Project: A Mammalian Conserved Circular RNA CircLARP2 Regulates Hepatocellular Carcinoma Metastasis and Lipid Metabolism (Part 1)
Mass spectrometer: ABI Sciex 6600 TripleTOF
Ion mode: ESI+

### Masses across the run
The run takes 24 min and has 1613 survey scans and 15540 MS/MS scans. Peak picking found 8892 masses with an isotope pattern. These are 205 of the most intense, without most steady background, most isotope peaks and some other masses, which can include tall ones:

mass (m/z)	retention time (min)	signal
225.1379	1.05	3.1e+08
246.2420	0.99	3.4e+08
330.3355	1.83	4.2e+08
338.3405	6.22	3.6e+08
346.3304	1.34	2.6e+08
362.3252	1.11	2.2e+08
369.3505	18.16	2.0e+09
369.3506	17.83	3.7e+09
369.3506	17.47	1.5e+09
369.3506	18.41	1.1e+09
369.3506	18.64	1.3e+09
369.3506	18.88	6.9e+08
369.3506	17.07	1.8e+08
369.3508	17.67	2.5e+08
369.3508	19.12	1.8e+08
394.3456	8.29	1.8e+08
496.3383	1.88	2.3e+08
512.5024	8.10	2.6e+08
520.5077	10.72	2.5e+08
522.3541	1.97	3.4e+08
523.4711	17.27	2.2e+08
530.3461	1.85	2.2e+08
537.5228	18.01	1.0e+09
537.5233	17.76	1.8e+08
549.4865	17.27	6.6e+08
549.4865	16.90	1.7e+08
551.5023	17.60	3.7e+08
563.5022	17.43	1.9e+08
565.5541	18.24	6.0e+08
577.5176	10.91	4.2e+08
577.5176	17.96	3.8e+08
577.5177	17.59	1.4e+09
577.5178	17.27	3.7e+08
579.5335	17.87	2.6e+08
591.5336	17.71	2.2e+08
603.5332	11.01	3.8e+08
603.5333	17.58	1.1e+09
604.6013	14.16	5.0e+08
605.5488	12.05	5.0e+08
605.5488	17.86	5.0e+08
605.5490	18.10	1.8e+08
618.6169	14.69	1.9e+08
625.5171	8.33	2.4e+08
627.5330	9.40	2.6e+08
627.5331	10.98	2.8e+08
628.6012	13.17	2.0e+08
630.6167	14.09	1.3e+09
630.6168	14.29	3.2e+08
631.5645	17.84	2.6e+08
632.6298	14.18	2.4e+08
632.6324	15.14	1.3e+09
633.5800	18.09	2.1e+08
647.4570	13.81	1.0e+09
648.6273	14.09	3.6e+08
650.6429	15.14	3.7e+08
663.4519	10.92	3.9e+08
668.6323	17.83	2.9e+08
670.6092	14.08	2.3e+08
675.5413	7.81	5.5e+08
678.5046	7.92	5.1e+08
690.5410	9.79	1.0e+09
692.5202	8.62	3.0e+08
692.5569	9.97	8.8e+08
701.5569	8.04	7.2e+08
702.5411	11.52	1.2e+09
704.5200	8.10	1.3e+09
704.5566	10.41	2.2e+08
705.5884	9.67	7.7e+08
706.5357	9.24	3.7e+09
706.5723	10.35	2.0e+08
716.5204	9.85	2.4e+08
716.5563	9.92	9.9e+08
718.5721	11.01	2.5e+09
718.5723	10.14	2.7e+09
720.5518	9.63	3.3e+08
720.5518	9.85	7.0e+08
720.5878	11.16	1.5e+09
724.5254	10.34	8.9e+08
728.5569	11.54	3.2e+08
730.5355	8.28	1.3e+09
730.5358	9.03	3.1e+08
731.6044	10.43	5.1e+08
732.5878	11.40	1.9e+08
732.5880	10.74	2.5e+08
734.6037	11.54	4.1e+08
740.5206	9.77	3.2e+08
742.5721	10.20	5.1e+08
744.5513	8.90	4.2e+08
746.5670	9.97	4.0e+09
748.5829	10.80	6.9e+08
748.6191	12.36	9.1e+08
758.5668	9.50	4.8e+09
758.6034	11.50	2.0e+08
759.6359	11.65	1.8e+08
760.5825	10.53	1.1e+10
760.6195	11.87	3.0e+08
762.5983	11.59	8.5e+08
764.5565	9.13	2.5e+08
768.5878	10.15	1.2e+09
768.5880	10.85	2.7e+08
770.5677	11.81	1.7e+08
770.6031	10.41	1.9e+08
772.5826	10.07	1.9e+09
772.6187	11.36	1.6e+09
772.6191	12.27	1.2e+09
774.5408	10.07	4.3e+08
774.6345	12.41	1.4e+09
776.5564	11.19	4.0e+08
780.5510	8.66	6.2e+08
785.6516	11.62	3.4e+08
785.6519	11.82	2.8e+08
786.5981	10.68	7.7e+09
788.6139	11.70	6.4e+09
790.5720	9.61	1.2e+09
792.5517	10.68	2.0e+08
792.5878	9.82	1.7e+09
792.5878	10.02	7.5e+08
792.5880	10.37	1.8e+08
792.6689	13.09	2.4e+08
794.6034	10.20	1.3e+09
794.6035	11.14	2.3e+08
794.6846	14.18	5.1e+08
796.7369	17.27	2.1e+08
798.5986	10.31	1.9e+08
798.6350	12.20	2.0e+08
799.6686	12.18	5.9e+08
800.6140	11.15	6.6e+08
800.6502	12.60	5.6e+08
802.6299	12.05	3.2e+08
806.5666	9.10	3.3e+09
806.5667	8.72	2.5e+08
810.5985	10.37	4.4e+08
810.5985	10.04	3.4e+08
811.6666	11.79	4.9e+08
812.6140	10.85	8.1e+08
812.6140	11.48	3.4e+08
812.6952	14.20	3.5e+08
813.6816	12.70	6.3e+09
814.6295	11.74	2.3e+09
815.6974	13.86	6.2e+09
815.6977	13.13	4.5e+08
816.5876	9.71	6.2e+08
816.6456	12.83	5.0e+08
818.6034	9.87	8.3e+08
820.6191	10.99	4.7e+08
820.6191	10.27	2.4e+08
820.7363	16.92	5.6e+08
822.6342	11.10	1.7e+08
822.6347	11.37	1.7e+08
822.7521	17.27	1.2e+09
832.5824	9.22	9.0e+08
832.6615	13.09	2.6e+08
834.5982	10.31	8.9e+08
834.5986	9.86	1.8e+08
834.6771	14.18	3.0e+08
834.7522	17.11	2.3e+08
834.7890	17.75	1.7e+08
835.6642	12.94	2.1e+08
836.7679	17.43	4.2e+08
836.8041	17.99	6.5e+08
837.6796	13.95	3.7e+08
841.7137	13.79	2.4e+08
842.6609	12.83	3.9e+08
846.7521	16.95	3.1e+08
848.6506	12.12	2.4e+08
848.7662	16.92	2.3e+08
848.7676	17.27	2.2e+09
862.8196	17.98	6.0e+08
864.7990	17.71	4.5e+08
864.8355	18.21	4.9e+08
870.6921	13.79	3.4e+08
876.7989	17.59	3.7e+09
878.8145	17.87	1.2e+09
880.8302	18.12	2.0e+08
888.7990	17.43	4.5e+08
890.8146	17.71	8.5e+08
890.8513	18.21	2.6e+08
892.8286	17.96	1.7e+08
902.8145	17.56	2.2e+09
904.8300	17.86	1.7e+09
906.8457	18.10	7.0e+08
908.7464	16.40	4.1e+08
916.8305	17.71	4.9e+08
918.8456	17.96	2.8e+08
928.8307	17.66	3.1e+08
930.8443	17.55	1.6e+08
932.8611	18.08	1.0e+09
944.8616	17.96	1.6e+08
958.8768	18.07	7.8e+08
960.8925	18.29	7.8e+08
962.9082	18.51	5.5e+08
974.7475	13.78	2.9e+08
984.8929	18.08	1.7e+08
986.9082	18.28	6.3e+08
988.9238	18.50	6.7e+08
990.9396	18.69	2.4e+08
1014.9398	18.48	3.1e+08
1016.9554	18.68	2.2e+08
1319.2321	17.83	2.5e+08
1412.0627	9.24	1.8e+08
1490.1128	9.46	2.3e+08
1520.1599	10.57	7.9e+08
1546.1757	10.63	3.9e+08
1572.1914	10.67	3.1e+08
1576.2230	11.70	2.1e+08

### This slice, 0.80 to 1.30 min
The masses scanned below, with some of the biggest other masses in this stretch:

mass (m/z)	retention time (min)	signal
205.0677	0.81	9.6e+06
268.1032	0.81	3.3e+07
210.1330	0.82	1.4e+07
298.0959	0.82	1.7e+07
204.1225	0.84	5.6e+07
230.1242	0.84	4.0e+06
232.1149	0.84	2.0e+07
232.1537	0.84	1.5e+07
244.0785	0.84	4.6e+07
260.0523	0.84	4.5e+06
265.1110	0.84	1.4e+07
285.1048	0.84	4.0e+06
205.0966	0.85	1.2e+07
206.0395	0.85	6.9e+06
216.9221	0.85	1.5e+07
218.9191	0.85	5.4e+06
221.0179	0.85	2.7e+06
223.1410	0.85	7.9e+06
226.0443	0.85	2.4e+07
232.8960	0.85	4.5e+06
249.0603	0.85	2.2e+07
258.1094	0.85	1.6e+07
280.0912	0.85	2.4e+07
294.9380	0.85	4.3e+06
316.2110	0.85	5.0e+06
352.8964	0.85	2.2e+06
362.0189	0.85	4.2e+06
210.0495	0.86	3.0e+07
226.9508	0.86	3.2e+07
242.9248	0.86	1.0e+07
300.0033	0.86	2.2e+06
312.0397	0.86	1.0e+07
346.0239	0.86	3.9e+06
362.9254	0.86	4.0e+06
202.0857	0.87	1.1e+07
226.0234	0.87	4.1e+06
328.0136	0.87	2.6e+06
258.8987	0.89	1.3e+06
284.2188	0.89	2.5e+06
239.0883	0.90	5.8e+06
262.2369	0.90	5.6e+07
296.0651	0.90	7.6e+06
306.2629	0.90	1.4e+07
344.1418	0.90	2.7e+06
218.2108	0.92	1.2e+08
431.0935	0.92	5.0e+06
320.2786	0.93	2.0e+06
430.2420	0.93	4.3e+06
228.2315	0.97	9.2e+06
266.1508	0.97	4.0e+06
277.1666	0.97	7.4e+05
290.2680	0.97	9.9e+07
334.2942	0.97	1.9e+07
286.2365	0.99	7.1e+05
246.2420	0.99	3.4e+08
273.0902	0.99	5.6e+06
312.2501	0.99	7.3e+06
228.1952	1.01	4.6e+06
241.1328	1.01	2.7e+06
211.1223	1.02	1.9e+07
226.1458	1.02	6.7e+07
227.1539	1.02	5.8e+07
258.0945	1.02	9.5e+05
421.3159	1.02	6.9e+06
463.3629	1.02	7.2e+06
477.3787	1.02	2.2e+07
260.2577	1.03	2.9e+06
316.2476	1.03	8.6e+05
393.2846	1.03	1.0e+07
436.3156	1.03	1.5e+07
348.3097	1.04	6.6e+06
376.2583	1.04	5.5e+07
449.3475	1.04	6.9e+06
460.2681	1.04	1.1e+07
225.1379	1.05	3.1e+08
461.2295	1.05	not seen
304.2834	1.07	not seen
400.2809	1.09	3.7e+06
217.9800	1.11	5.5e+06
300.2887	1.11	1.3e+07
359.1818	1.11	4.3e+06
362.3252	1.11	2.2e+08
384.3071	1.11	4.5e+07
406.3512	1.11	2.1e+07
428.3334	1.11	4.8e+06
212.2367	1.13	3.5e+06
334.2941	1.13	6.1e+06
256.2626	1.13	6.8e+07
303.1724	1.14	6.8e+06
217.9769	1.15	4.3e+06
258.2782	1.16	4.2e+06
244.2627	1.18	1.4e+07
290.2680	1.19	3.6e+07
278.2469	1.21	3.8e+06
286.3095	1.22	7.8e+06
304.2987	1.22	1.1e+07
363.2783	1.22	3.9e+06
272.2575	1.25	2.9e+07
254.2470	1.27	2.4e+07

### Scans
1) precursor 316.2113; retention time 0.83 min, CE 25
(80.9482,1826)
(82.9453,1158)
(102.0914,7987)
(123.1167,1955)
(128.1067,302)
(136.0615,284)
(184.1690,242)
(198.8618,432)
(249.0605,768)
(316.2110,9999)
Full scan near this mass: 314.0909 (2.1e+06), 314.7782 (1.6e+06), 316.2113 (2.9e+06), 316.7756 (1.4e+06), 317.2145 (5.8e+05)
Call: Ion C16H30NO5+, likely [M+H]+ of C16H29NO5; structure open.
Assigned peaks:
  m/z 316.2110 precursor
  m/z 123.1167 C9H15+ (C7H15NO5 lost)
  m/z 102.0914 C5H12NO+
Structure candidates for C16H29NO5 [M+H]+, most likely first:
  0.11 COC(=O)CCC(=O)OCCN1C(C)(C)CC(O)CC1(C)C
  0.03 CC1(C)CC(OC(=O)CCCC(=O)O)CC(C)(C)N1CCO (in silico)
  0.03 COC(=O)CCC(=O)OC1CC(C)(C)N(CCO)C(C)(C)C1 (in silico)
  0.83 not listed

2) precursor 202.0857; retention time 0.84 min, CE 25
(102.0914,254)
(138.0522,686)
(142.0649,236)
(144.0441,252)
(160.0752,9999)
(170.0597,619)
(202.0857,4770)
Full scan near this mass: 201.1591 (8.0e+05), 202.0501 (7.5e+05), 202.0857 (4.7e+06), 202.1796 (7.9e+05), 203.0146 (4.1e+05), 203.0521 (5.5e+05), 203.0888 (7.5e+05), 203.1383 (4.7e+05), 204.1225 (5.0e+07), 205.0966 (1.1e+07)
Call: Ion formula C12H12NO2+; adduct and structure open. Likely class: Indoles and derivatives.
Assigned peaks:
  m/z 202.0857 precursor
  m/z 170.0597 C11H8NO+ (CH4O lost)
  m/z 160.0752 C10H10NO+ (C2H2O lost)

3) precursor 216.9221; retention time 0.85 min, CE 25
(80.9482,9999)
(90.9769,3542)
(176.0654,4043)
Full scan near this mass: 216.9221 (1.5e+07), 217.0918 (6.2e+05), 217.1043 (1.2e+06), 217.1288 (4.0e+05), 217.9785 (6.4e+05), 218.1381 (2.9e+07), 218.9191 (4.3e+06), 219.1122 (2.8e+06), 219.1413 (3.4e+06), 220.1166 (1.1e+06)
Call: Likely salt cluster ion: C2H2O4ClNa4+.

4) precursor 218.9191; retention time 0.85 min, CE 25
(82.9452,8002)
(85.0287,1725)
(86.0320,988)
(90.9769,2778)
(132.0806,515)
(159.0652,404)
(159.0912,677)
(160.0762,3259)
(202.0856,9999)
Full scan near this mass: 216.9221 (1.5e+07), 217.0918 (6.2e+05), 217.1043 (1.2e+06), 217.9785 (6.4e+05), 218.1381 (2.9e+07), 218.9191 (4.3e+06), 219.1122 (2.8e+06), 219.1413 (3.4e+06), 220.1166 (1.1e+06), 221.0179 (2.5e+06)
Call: No confident formula. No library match. The spectrum may be mixed.

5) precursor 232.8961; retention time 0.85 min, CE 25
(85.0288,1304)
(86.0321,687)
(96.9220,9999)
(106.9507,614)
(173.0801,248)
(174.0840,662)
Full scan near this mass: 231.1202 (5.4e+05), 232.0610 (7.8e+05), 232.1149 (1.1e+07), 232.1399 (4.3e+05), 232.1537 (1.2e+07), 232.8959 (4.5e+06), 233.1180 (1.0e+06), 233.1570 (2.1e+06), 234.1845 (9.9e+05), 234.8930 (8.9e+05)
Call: Likely salt cluster ion: C2O2ClF3Na2K+.

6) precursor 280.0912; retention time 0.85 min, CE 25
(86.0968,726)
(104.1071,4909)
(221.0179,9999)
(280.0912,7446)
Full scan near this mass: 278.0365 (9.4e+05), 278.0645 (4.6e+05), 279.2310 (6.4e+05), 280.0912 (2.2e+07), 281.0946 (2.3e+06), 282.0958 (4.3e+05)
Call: Best structure, with high confidence: Glycero-3-phosphocholine, C[N+](C)(C)CCOP(=O)([O-])OCC(O)CO (C8H20NO6P, [M+Na]+). Likely class: Glycerophospholipids.
Assigned peaks:
  m/z 280.0912 precursor
  m/z 221.0179 C5H11NaO6P+ (piece *CCOP(=O)([O-])OCC(O)CO)
  m/z 104.1071 C5H14NO+ choline
  m/z 86.0968 C5H12N+ (C3H8NaO6P lost)
Structure candidates for C8H20NO6P [M+Na]+, most likely first:
  0.98 Glycero-3-phosphocholine, C[N+](C)(C)CCOP(=O)([O-])OCC(O)CO
  0.02 not listed

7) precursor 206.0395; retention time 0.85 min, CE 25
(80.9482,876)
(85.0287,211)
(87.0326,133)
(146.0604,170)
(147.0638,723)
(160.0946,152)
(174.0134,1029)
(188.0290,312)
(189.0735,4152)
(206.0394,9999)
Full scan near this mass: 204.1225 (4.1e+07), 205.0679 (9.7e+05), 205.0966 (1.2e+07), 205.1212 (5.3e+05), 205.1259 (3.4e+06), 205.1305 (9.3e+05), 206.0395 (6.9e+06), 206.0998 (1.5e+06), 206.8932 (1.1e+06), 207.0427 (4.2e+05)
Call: Precursor loses CH4O to 174.0134. No confident formula. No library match.

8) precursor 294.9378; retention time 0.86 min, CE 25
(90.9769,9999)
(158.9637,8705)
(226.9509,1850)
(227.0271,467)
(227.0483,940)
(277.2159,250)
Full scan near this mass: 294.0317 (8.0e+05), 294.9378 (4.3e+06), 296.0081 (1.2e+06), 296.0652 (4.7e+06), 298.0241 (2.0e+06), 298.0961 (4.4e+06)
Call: Likely salt cluster ion.

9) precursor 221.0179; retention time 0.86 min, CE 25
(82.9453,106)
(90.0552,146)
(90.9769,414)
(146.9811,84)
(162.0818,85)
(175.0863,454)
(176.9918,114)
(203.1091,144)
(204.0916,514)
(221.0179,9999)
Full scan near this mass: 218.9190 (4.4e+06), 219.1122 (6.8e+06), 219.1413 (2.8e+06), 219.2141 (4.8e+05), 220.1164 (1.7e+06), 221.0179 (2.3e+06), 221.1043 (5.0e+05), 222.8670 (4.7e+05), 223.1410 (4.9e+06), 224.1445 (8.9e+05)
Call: Elutes with scan 6, which has this ion among its fragments, so it may be a piece broken off in the ion source. Going by this scan only: Ion formula C5H11NaO6P+; adduct and structure open. May be an in-source fragment.

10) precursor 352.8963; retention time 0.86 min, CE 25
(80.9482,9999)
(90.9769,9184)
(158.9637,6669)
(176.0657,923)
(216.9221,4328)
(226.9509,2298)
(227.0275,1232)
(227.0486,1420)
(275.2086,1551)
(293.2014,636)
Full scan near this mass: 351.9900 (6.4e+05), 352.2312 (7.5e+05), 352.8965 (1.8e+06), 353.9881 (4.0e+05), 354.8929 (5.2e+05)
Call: Likely inorganic or metal-containing ion.

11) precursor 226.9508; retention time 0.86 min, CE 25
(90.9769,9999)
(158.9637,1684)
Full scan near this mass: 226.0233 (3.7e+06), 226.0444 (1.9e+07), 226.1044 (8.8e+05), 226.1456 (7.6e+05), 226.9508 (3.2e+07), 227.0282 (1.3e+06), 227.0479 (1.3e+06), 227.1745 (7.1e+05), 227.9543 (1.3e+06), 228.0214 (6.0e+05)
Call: Likely salt cluster ion.

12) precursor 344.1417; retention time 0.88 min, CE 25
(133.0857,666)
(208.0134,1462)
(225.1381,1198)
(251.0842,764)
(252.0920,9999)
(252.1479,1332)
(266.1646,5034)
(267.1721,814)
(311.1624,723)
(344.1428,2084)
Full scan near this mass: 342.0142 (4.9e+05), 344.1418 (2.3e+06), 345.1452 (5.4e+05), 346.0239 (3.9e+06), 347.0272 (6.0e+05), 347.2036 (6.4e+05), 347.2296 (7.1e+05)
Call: Ion C18H22N3O2S+; neutral C18H21N3O2S, RDBE 10; structure open.
Assigned peaks:
  m/z 344.1428 precursor
  m/z 266.1646 C17H20N3+ (CH2O2S lost)
  m/z 252.0920 C12H16N2O2S+•
  m/z 251.0842 C12H15N2O2S+ (C6H7N lost)
  m/z 225.1381 C15H17N2+ (C3H5NO2S lost)

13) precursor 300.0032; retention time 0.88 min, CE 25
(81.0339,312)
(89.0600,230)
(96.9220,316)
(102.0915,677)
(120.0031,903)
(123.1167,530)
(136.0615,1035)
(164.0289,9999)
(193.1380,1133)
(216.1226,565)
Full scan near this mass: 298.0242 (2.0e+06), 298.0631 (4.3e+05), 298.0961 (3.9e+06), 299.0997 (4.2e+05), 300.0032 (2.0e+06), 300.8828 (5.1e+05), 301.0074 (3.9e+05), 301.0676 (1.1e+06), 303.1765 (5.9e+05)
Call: No confident formula. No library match.

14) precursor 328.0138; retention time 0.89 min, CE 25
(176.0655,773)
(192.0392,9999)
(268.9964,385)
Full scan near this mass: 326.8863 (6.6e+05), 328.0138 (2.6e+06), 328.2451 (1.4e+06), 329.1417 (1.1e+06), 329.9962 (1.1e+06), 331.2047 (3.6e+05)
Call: Level 4: C11H13BrF3NO2 | [M+H]+.
Assigned peaks:
  m/z 192.0392 C8H7F3O2+•

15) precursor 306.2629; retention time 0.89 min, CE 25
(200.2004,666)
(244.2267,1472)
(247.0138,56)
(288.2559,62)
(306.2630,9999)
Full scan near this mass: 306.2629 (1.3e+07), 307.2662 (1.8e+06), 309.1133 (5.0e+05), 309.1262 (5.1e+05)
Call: Ion C16H36NO4+, likely [M+H]+ of C16H35NO4; structure open.
Assigned peaks:
  m/z 306.2630 precursor
  m/z 244.2267 C14H30NO2+ (C2H6O2 lost)
  m/z 200.2004 C12H26NO+ (C4H10O3 lost)
Structure candidates for C16H35NO4 [M+H]+, most likely first:
  0.26 2-[2-[2-(2-hydroxyethoxy)ethyl-octylamino]ethoxy]ethanol, CCCCCCCCN(CCOCCO)CCOCCO
  0.10 OCCCCCCCCCCN(CCO)CCOCCO (in silico)
  0.64 not listed

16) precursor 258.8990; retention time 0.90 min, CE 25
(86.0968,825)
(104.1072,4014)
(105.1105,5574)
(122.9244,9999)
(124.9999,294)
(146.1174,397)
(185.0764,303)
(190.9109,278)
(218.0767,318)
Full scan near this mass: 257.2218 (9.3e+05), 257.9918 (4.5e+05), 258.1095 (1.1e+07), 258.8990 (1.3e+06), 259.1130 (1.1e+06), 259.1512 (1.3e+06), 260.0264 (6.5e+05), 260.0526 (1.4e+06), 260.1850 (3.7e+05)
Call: Likely salt cluster ion: C3H3O6Na2K2+. The spectrum may be mixed.

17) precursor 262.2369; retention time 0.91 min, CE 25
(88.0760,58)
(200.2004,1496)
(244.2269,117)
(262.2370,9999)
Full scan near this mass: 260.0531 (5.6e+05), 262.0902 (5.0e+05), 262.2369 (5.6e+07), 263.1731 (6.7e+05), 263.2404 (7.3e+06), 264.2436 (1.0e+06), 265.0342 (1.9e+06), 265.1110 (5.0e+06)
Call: Ion C14H32NO3+, likely [M+H]+ of C14H31NO3; structure open. Likely class: Organonitrogen compounds.
Assigned peaks:
  m/z 262.2370 precursor
  m/z 244.2269 C14H30NO2+ (H2O lost)
  m/z 200.2004 C12H26NO+ (C2H6O2 lost)
Structure candidates for C14H31NO3 [M+H]+, most likely first:
  0.49 2-[2-(2-hydroxyethoxy)ethyl-octylamino]ethanol, CCCCCCCCN(CCO)CCOCCO
  0.51 not listed

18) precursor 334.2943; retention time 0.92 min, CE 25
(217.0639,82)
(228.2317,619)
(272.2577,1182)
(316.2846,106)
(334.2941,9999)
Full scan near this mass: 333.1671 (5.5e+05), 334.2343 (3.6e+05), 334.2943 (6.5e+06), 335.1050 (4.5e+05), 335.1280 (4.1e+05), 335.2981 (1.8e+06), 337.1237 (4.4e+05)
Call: Ion C18H40NO4+, likely [M+H]+ of C18H39NO4; structure open.
Assigned peaks:
  m/z 334.2941 precursor
  m/z 316.2846 C18H38NO3+ (H2O lost)
  m/z 272.2577 C16H34NO2+ (C2H6O2 lost)
  m/z 228.2317 C14H30NO+ (C4H10O3 lost)
Structure candidates for C18H39NO4 [M+H]+, most likely first:
  0.45 2-[2-[decyl-[2-(2-hydroxyethoxy)ethyl]amino]ethoxy]ethanol, CCCCCCCCCCN(CCOCCO)CCOCCO
  0.05 OCCCCCCCCCCCCN(CCO)CCOCCO (in silico)
  0.50 not listed

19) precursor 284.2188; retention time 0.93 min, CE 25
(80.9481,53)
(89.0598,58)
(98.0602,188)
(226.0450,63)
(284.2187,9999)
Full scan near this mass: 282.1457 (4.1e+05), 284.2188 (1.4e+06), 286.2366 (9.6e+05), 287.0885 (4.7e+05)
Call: Elutes with scan 17, and the two masses fit one molecule, C14H31NO3, as [M+H]+ there and [M+Na]+ here. The ion is then C14H31NNaO3+.
Assigned peaks:
  m/z 284.2187 precursor
  m/z 98.0602 C5H8NO+

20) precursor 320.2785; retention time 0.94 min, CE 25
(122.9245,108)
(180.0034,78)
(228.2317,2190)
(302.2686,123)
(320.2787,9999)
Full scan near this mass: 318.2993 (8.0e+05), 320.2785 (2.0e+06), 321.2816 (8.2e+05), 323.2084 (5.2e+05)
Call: Ion formula C17H38NO4+; adduct and structure open.
Assigned peaks:
  m/z 320.2787 precursor
  m/z 302.2686 C17H36NO3+ (H2O lost)
  m/z 228.2317 C14H30NO+ (C3H8O3 lost)
Structure candidates for C17H37NO4 [M+H]+, most likely first:
  0.12 3-[2,3-dihydroxypropyl(undecyl)amino]propane-1,2-diol, CCCCCCCCCCCN(CC(O)CO)CC(O)CO
  0.04 5-(dodecylamino)pentane-1,2,3,4-tetrol, CCCCCCCCCCCCNCC(O)C(O)C(O)CO
  0.84 not listed

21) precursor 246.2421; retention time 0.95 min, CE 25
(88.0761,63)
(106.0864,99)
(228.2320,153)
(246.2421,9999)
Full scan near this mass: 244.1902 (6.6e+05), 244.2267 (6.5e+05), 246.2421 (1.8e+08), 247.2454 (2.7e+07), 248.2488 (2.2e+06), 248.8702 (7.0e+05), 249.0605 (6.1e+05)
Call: Ion formula C14H32NO2+; adduct and structure open. Likely class: Fatty Acyls.
Assigned peaks:
  m/z 246.2421 precursor
  m/z 228.2320 C14H30NO+ (H2O lost)

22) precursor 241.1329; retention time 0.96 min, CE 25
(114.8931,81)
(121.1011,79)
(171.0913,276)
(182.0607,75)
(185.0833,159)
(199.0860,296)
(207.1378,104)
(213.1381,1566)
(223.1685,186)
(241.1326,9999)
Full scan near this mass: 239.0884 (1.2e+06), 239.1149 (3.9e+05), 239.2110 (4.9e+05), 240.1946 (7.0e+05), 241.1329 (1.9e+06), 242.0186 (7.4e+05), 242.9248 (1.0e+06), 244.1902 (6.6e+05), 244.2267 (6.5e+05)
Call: Ion formula C15H17N2O+; adduct and structure open.
Assigned peaks:
  m/z 241.1326 precursor
  m/z 213.1381 C14H17N2+ (CO lost)
  m/z 199.0860 C12H11N2O+ (C3H6 lost)
  m/z 185.0833 C12H11NO+•
  m/z 182.0607 C12H8NO+ (C3H9N lost)
  m/z 171.0913 C11H11N2+ (C4H6O lost)
  m/z 121.1011 C9H13+ (C6H4N2O lost)

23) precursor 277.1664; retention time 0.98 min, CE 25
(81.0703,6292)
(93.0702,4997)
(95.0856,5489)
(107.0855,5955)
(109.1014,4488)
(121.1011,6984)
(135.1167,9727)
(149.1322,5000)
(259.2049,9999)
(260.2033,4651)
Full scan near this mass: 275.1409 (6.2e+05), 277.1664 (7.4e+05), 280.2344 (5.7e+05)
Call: Small ions: 149.1322 C11H17+, 135.1167 C10H15+, 121.1011 C9H13+, 109.1014 C8H13+, 107.0855 C8H11+, 95.0856 C7H11+, 93.0702 C7H9+, 81.0703 C6H9+. No confident formula. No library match.

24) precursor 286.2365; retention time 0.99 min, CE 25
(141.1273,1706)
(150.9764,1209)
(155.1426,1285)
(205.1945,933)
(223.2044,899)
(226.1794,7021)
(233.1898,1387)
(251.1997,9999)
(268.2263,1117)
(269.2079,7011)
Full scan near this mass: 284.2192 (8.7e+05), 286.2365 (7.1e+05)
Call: Ion formula C16H32NO3+; adduct and structure open.
Assigned peaks:
  m/z 268.2263 C16H30NO2+ (H2O lost)
  m/z 251.1997 C16H27O2+ (H2O + NH3 lost)
  m/z 233.1898 C16H25O+ (2 H2O + NH3 lost)
  m/z 226.1794 C13H24NO2+ (C3H8O lost)
  m/z 205.1945 C15H25+
  m/z 155.1426 C10H19O+ (C6H13NO2 lost)
  m/z 141.1273 C9H17O+ (C7H15NO2 lost)

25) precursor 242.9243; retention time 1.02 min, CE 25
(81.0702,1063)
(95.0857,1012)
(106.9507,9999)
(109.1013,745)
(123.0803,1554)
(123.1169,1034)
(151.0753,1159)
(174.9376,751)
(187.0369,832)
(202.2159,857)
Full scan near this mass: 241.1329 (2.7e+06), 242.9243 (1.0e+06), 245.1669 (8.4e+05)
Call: Likely salt cluster ion: C3HO4F3Na2K+.

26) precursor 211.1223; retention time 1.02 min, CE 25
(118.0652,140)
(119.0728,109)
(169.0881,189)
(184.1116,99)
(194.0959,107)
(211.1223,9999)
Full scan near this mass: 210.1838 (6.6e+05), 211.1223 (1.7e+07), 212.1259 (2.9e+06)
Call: Ion formula C14H15N2+; adduct and structure open.
Assigned peaks:
  m/z 211.1223 precursor
  m/z 194.0959 C14H12N+ (NH3 lost)
  m/z 184.1116 C13H14N+ (HCN lost)
  m/z 169.0881 C12H11N+•
  m/z 119.0728 C8H9N+•
  m/z 118.0652 C8H8N+ (C6H7N lost)

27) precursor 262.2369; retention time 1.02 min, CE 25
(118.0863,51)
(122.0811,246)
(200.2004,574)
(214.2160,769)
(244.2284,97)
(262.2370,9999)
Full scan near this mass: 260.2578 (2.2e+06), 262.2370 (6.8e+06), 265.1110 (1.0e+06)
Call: Ion C14H32NO3+, likely [M+H]+ of C14H31NO3; structure open. This scan alone may not settle the call.
Assigned peaks:
  m/z 262.2370 precursor
  m/z 214.2160 C13H28NO+ (CH4O2 lost)
  m/z 200.2004 C12H26NO+ (C2H6O2 lost)
  m/z 122.0811 C4H12NO3+ (C10H20 lost)
  m/z 118.0863 C5H12NO2+ (C9H20O lost)
Structure candidates for C14H31NO3 [M+H]+, most likely first:
  0.44 N,N-bis(2-hydroxyethyl)decan-1-amine oxide, CCCCCCCCCC[N+]([O-])(CCO)CCO
  0.56 not listed

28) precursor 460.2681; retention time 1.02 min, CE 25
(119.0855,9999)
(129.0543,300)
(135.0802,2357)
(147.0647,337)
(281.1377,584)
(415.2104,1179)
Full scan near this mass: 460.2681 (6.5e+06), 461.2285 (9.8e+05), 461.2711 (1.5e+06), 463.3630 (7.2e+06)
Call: The ion is best explained as C26H38NO6+.
Assigned peaks:
  m/z 415.2104 C24H31O6+ (C2H7N lost)
  m/z 281.1377 C15H21O5+ (C11H17NO lost)
  m/z 135.0802 C9H11O+
  m/z 119.0855 C9H11+

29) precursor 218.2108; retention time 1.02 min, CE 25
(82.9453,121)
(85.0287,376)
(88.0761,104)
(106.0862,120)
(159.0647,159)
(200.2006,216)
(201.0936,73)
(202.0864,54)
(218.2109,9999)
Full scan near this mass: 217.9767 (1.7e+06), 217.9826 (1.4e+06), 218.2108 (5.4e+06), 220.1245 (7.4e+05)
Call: Ion formula C12H28NO2+; adduct and structure open.

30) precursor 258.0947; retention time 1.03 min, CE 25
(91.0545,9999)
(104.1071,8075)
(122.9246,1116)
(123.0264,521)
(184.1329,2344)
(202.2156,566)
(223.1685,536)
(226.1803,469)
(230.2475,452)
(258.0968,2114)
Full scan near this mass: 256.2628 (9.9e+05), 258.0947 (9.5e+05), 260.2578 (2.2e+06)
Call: Small ions: 104.1071 C5H14NO+, 91.0545 C7H7+. Possible markers: 104.1071 (choline), 91.0545 (benzyl or tropylium). Formula candidates: C15H16NOS+ 0.37. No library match.

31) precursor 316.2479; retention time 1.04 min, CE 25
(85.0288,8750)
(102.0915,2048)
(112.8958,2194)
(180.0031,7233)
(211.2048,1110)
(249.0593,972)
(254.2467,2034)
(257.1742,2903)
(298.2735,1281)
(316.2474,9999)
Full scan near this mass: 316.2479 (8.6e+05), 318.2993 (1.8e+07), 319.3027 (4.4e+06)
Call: Ion formula C17H34NO4+; adduct and structure open.
Assigned peaks:
  m/z 316.2474 precursor
  m/z 257.1742 C14H25O4+ (C3H9N lost)
  m/z 211.2048 C14H27O+ (C3H7NO3 lost)
  m/z 102.0915 C5H12NO+
  m/z 85.0288 C4H5O2+

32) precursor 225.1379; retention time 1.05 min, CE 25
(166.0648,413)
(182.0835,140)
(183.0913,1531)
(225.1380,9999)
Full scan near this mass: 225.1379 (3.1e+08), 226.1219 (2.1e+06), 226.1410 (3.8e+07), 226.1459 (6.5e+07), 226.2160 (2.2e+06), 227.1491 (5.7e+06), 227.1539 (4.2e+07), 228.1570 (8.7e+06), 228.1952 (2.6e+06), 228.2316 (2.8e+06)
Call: Ion C15H17N2+, likely [M+H]+ of C15H16N2; structure open.
Assigned peaks:
  m/z 225.1380 precursor
  m/z 183.0913 C12H11N2+ (C3H6 lost)
  m/z 166.0648 C12H8N+ (C3H9N lost)

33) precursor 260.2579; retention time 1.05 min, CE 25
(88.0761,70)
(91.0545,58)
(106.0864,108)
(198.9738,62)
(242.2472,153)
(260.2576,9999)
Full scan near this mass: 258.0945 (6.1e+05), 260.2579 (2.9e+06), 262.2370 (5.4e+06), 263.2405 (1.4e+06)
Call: Ion formula C15H34NO2+; adduct and structure open.
Assigned peaks:
  m/z 260.2576 precursor
  m/z 242.2472 C15H32NO+ (H2O lost)

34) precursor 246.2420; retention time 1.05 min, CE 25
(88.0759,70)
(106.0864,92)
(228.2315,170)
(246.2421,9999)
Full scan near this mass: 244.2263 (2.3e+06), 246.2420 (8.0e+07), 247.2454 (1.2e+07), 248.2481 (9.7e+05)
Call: Ion formula C14H32NO2+; adduct and structure open. Likely class: Fatty Acyls.
Assigned peaks:
  m/z 246.2421 precursor
  m/z 228.2315 C14H30NO+ (H2O lost)

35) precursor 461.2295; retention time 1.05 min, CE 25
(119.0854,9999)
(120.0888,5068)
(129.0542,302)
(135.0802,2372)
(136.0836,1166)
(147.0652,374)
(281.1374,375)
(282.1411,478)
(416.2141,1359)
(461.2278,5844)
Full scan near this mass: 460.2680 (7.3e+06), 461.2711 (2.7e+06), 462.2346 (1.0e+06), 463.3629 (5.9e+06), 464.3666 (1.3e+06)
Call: Small ions: 135.0802 C9H11O+, 119.0854 C9H11+. No confident formula. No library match.

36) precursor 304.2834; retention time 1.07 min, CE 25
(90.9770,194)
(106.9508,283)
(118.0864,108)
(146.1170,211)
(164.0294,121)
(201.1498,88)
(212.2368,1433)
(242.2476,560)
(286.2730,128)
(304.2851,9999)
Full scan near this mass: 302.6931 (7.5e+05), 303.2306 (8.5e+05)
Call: Ion formula probably C17H38NO3+.
Assigned peaks:
  m/z 304.2851 precursor
  m/z 242.2476 C15H32NO+ (C2H6O2 lost)
  m/z 212.2368 C14H30N+ (C3H8O3 lost)
  m/z 146.1170 C7H16NO2+ (C10H22O lost)
  m/z 118.0864 C5H12NO2+ (C12H26O lost)

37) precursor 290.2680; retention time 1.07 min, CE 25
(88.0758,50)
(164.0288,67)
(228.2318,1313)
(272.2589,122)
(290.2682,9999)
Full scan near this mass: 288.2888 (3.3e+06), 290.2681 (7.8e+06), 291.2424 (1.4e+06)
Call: Ion C16H36NO3+, likely [M+H]+ of C16H35NO3; structure open.
Assigned peaks:
  m/z 290.2682 precursor
  m/z 272.2589 C16H34NO2+ (H2O lost)
  m/z 228.2318 C14H30NO+ (C2H6O2 lost)
Structure candidates for C16H35NO3 [M+H]+, most likely first:
  0.23 N,N-bis(2-hydroxyethyl)dodecan-1-amine oxide, CCCCCCCCCCCC[N+]([O-])(CCO)CCO
  0.21 2-[decyl-[2-(2-hydroxyethoxy)ethyl]amino]ethanol, CCCCCCCCCCN(CCO)CCOCCO
  0.05 1-[bis(2-hydroxyethyl)amino]dodecan-2-ol, CCCCCCCCCCC(O)CN(CCO)CCO
  0.51 not listed

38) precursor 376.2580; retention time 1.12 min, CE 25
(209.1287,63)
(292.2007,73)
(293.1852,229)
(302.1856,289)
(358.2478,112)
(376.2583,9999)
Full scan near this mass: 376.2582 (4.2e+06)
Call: [M+H]+ of C21H33N3O3, probably CC(C)(C)C(=O)Nc1cc(NC(=O)C(C)(C)C)cc(NC(=O)C(C)(C)C)c1. Likely class: Benzene and substituted derivatives.
Assigned peaks:
  m/z 376.2583 precursor
  m/z 358.2478 C21H32N3O2+ (H2O lost)
  m/z 302.1856 C17H24N3O2+ (C4H10O lost)
  m/z 293.1852 C16H25N2O3+ (C5H9N lost)
  m/z 209.1287 C11H17N2O2+ (C10H17NO lost)
Structure candidates for C21H33N3O3 [M+H]+, most likely first:
  0.75 CC(C)(C)C(=O)Nc1cc(NC(=O)C(C)(C)C)cc(NC(=O)C(C)(C)C)c1
  0.25 not listed

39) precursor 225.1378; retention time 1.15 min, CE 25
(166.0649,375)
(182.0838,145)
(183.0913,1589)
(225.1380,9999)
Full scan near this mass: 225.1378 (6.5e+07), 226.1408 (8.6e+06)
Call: Ion C15H17N2+, likely [M+H]+ of C15H16N2; structure open.
Assigned peaks:
  m/z 225.1380 precursor
  m/z 183.0913 C12H11N2+ (C3H6 lost)
  m/z 166.0649 C12H8N+ (C3H9N lost)

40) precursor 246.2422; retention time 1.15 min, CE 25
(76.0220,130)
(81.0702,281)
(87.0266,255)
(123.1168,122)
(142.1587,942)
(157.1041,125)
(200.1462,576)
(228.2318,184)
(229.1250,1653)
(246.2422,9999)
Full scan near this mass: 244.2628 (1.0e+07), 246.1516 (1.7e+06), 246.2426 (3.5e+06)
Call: Ion formula C14H32NO2+; adduct and structure open. This scan alone may not settle the call.

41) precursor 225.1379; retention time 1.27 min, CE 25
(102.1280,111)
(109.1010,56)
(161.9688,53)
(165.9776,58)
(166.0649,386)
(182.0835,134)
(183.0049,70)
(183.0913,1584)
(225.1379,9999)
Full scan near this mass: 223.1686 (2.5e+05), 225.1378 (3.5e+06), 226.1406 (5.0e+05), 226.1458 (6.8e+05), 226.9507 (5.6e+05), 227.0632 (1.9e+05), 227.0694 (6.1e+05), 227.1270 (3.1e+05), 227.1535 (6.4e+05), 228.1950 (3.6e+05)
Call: Ion formula C15H17N2+; adduct and structure open.
Assigned peaks:
  m/z 225.1379 precursor
  m/z 183.0913 C12H11N2+ (C3H6 lost)
  m/z 166.0649 C12H8N+ (C3H9N lost)

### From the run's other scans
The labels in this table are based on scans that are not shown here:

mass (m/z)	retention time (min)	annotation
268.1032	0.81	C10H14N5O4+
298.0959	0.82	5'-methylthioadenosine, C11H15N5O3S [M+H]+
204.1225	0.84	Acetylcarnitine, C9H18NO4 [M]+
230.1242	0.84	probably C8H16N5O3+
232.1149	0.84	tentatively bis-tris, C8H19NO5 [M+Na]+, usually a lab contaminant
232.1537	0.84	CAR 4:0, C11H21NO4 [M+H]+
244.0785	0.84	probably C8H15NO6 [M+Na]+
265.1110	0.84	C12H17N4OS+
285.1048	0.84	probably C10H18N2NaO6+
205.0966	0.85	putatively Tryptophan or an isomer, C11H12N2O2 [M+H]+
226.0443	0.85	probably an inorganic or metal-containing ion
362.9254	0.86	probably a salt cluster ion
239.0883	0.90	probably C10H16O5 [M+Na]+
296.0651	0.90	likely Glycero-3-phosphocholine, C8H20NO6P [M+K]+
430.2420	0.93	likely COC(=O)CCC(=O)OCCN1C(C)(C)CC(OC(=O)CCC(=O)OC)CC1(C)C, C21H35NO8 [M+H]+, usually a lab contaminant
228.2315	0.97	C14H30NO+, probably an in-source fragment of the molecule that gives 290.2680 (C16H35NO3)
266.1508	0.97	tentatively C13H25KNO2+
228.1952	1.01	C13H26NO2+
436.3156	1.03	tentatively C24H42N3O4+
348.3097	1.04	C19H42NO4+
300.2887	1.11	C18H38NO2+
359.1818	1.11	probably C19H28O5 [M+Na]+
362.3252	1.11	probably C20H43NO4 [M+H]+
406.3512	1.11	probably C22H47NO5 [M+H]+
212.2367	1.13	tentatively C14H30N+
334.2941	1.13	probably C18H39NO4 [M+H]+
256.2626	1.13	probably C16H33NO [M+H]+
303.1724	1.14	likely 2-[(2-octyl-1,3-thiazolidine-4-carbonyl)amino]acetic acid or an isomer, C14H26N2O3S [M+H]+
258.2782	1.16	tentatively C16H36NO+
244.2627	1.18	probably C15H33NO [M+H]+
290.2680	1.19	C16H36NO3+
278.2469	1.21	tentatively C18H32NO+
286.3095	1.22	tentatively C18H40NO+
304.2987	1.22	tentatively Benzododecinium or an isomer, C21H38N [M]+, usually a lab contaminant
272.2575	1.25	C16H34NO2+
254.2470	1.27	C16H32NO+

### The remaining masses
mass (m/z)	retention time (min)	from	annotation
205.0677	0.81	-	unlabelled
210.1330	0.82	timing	probably [M+H]+ of the molecule that gives 232.1149 (tentatively bis-tris), usually a lab contaminant
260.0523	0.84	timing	probably [M+K]+ of the molecule that gives 244.0785 (C8H15NO6)
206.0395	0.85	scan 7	unlabelled
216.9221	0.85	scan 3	probably a salt cluster ion
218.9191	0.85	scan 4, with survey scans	probably an isotope peak of 216.9221
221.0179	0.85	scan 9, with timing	C5H11NaO6P+, probably an in-source fragment of the molecule that gives 280.0912 (Glycero-3-phosphocholine)
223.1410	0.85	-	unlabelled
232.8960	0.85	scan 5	probably a salt cluster ion
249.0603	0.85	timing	probably [M+2Na-H]+ of the molecule that gives 205.0966 (putatively Tryptophan or an isomer)
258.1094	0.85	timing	probably [M+H]+ of the molecule that gives 280.0912 (Glycero-3-phosphocholine)
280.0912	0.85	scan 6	Glycero-3-phosphocholine, C8H20NO6P [M+Na]+
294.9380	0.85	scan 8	probably a salt cluster ion
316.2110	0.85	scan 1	probably C16H29NO5 [M+H]+
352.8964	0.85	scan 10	probably an inorganic or metal-containing ion
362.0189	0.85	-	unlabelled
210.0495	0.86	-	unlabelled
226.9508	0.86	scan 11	probably a salt cluster ion
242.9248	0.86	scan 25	probably a salt cluster ion
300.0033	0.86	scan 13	unlabelled
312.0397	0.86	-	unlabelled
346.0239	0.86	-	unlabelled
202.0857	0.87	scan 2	C12H12NO2+
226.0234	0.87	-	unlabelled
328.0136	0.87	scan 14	probably C11H13BrF3NO2 [M+H]+
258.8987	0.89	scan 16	probably a salt cluster ion
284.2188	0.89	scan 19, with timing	probably [M+Na]+ of the molecule that gives 262.2369 (C14H31NO3)
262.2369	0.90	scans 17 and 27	probably C14H31NO3 [M+H]+
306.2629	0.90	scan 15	probably C16H35NO4 [M+H]+
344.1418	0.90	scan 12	C18H22N3O2S+
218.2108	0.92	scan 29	probably C12H28NO2+
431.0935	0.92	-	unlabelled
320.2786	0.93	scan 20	C17H38NO4+
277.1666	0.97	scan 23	unlabelled
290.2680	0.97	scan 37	probably C16H35NO3 [M+H]+
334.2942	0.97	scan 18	probably C18H39NO4 [M+H]+
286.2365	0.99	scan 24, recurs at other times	C16H32NO3+ (perhaps background, or a peak's tail)
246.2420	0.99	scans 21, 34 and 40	C14H32NO2+
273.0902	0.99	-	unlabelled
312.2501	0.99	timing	probably [M+Na]+ of the molecule that gives 290.2680 (C16H35NO3)
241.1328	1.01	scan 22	C15H17N2O+
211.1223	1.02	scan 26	C14H15N2+
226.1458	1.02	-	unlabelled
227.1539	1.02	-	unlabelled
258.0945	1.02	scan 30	unlabelled
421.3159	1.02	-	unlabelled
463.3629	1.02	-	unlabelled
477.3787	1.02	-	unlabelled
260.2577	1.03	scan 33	C15H34NO2+
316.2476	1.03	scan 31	C17H34NO4+
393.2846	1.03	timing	probably [M+NH4]+ of the molecule that gives 376.2583 (C21H33N3O3), usually a lab contaminant
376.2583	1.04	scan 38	likely CC(C)(C)C(=O)Nc1cc(NC(=O)C(C)(C)C)cc(NC(=O)C(C)(C)C)c1, C21H33N3O3 [M+H]+, usually a lab contaminant
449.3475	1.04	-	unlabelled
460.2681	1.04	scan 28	C26H38NO6+
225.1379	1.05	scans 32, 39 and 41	probably C15H16N2 [M+H]+
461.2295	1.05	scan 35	unlabelled
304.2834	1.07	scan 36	tentatively C17H38NO3+ (not in the survey scan, so doubtful)
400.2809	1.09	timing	probably [M+K]+ of the molecule that gives 362.3252 (C20H43NO4)
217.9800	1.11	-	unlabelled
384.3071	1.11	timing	probably [M+Na]+ of the molecule that gives 362.3252 (C20H43NO4)
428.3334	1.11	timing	probably [M+Na]+ of the molecule that gives 406.3512 (C22H47NO5)
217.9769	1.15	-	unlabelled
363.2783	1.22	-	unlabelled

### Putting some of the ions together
- At 0.84 min, 2 masses probably come from one molecule, tentatively bis-tris (C8H19NO5), usually a lab contaminant: 232.1149 [M+Na]+ and 210.1330 [M+H]+.
- At 0.84 min, 2 masses probably come from one molecule, C8H15NO6: 244.0785 [M+Na]+ and 260.0523 [M+K]+.
- At 0.85 min, 3 masses probably come from one molecule, Glycero-3-phosphocholine (C8H20NO6P): 280.0912 [M+Na]+, 258.1094 [M+H]+ and 221.0179 fragment.
- At 0.85 min, 2 masses probably come from one molecule, putatively Tryptophan or an isomer (C11H12N2O2): 205.0966 [M+H]+ and 249.0603 [M+2Na-H]+.
- At 0.90 min, 2 masses probably come from one molecule, C14H31NO3: 262.2369 [M+H]+ and 284.2188 [M+Na]+.
- At 0.97 min, 3 masses probably come from one molecule, C16H35NO3: 290.2680 [M+H]+, 312.2501 [M+Na]+ and 228.2315 fragment.
- At 1.04 min, 2 masses probably come from one molecule, likely CC(C)(C)C(=O)Nc1cc(NC(=O)C(C)(C)C)cc(NC(=O)C(C)(C)C)c1 (C21H33N3O3), usually a lab contaminant: 376.2583 [M+H]+ and 393.2846 [M+NH4]+.
- At 1.11 min, 3 masses probably come from one molecule, C20H43NO4: 362.3252 [M+H]+, 384.3071 [M+Na]+ and 400.2809 [M+K]+.
- At 1.11 min, 2 masses probably come from one molecule, C22H47NO5: 406.3512 [M+H]+ and 428.3334 [M+Na]+.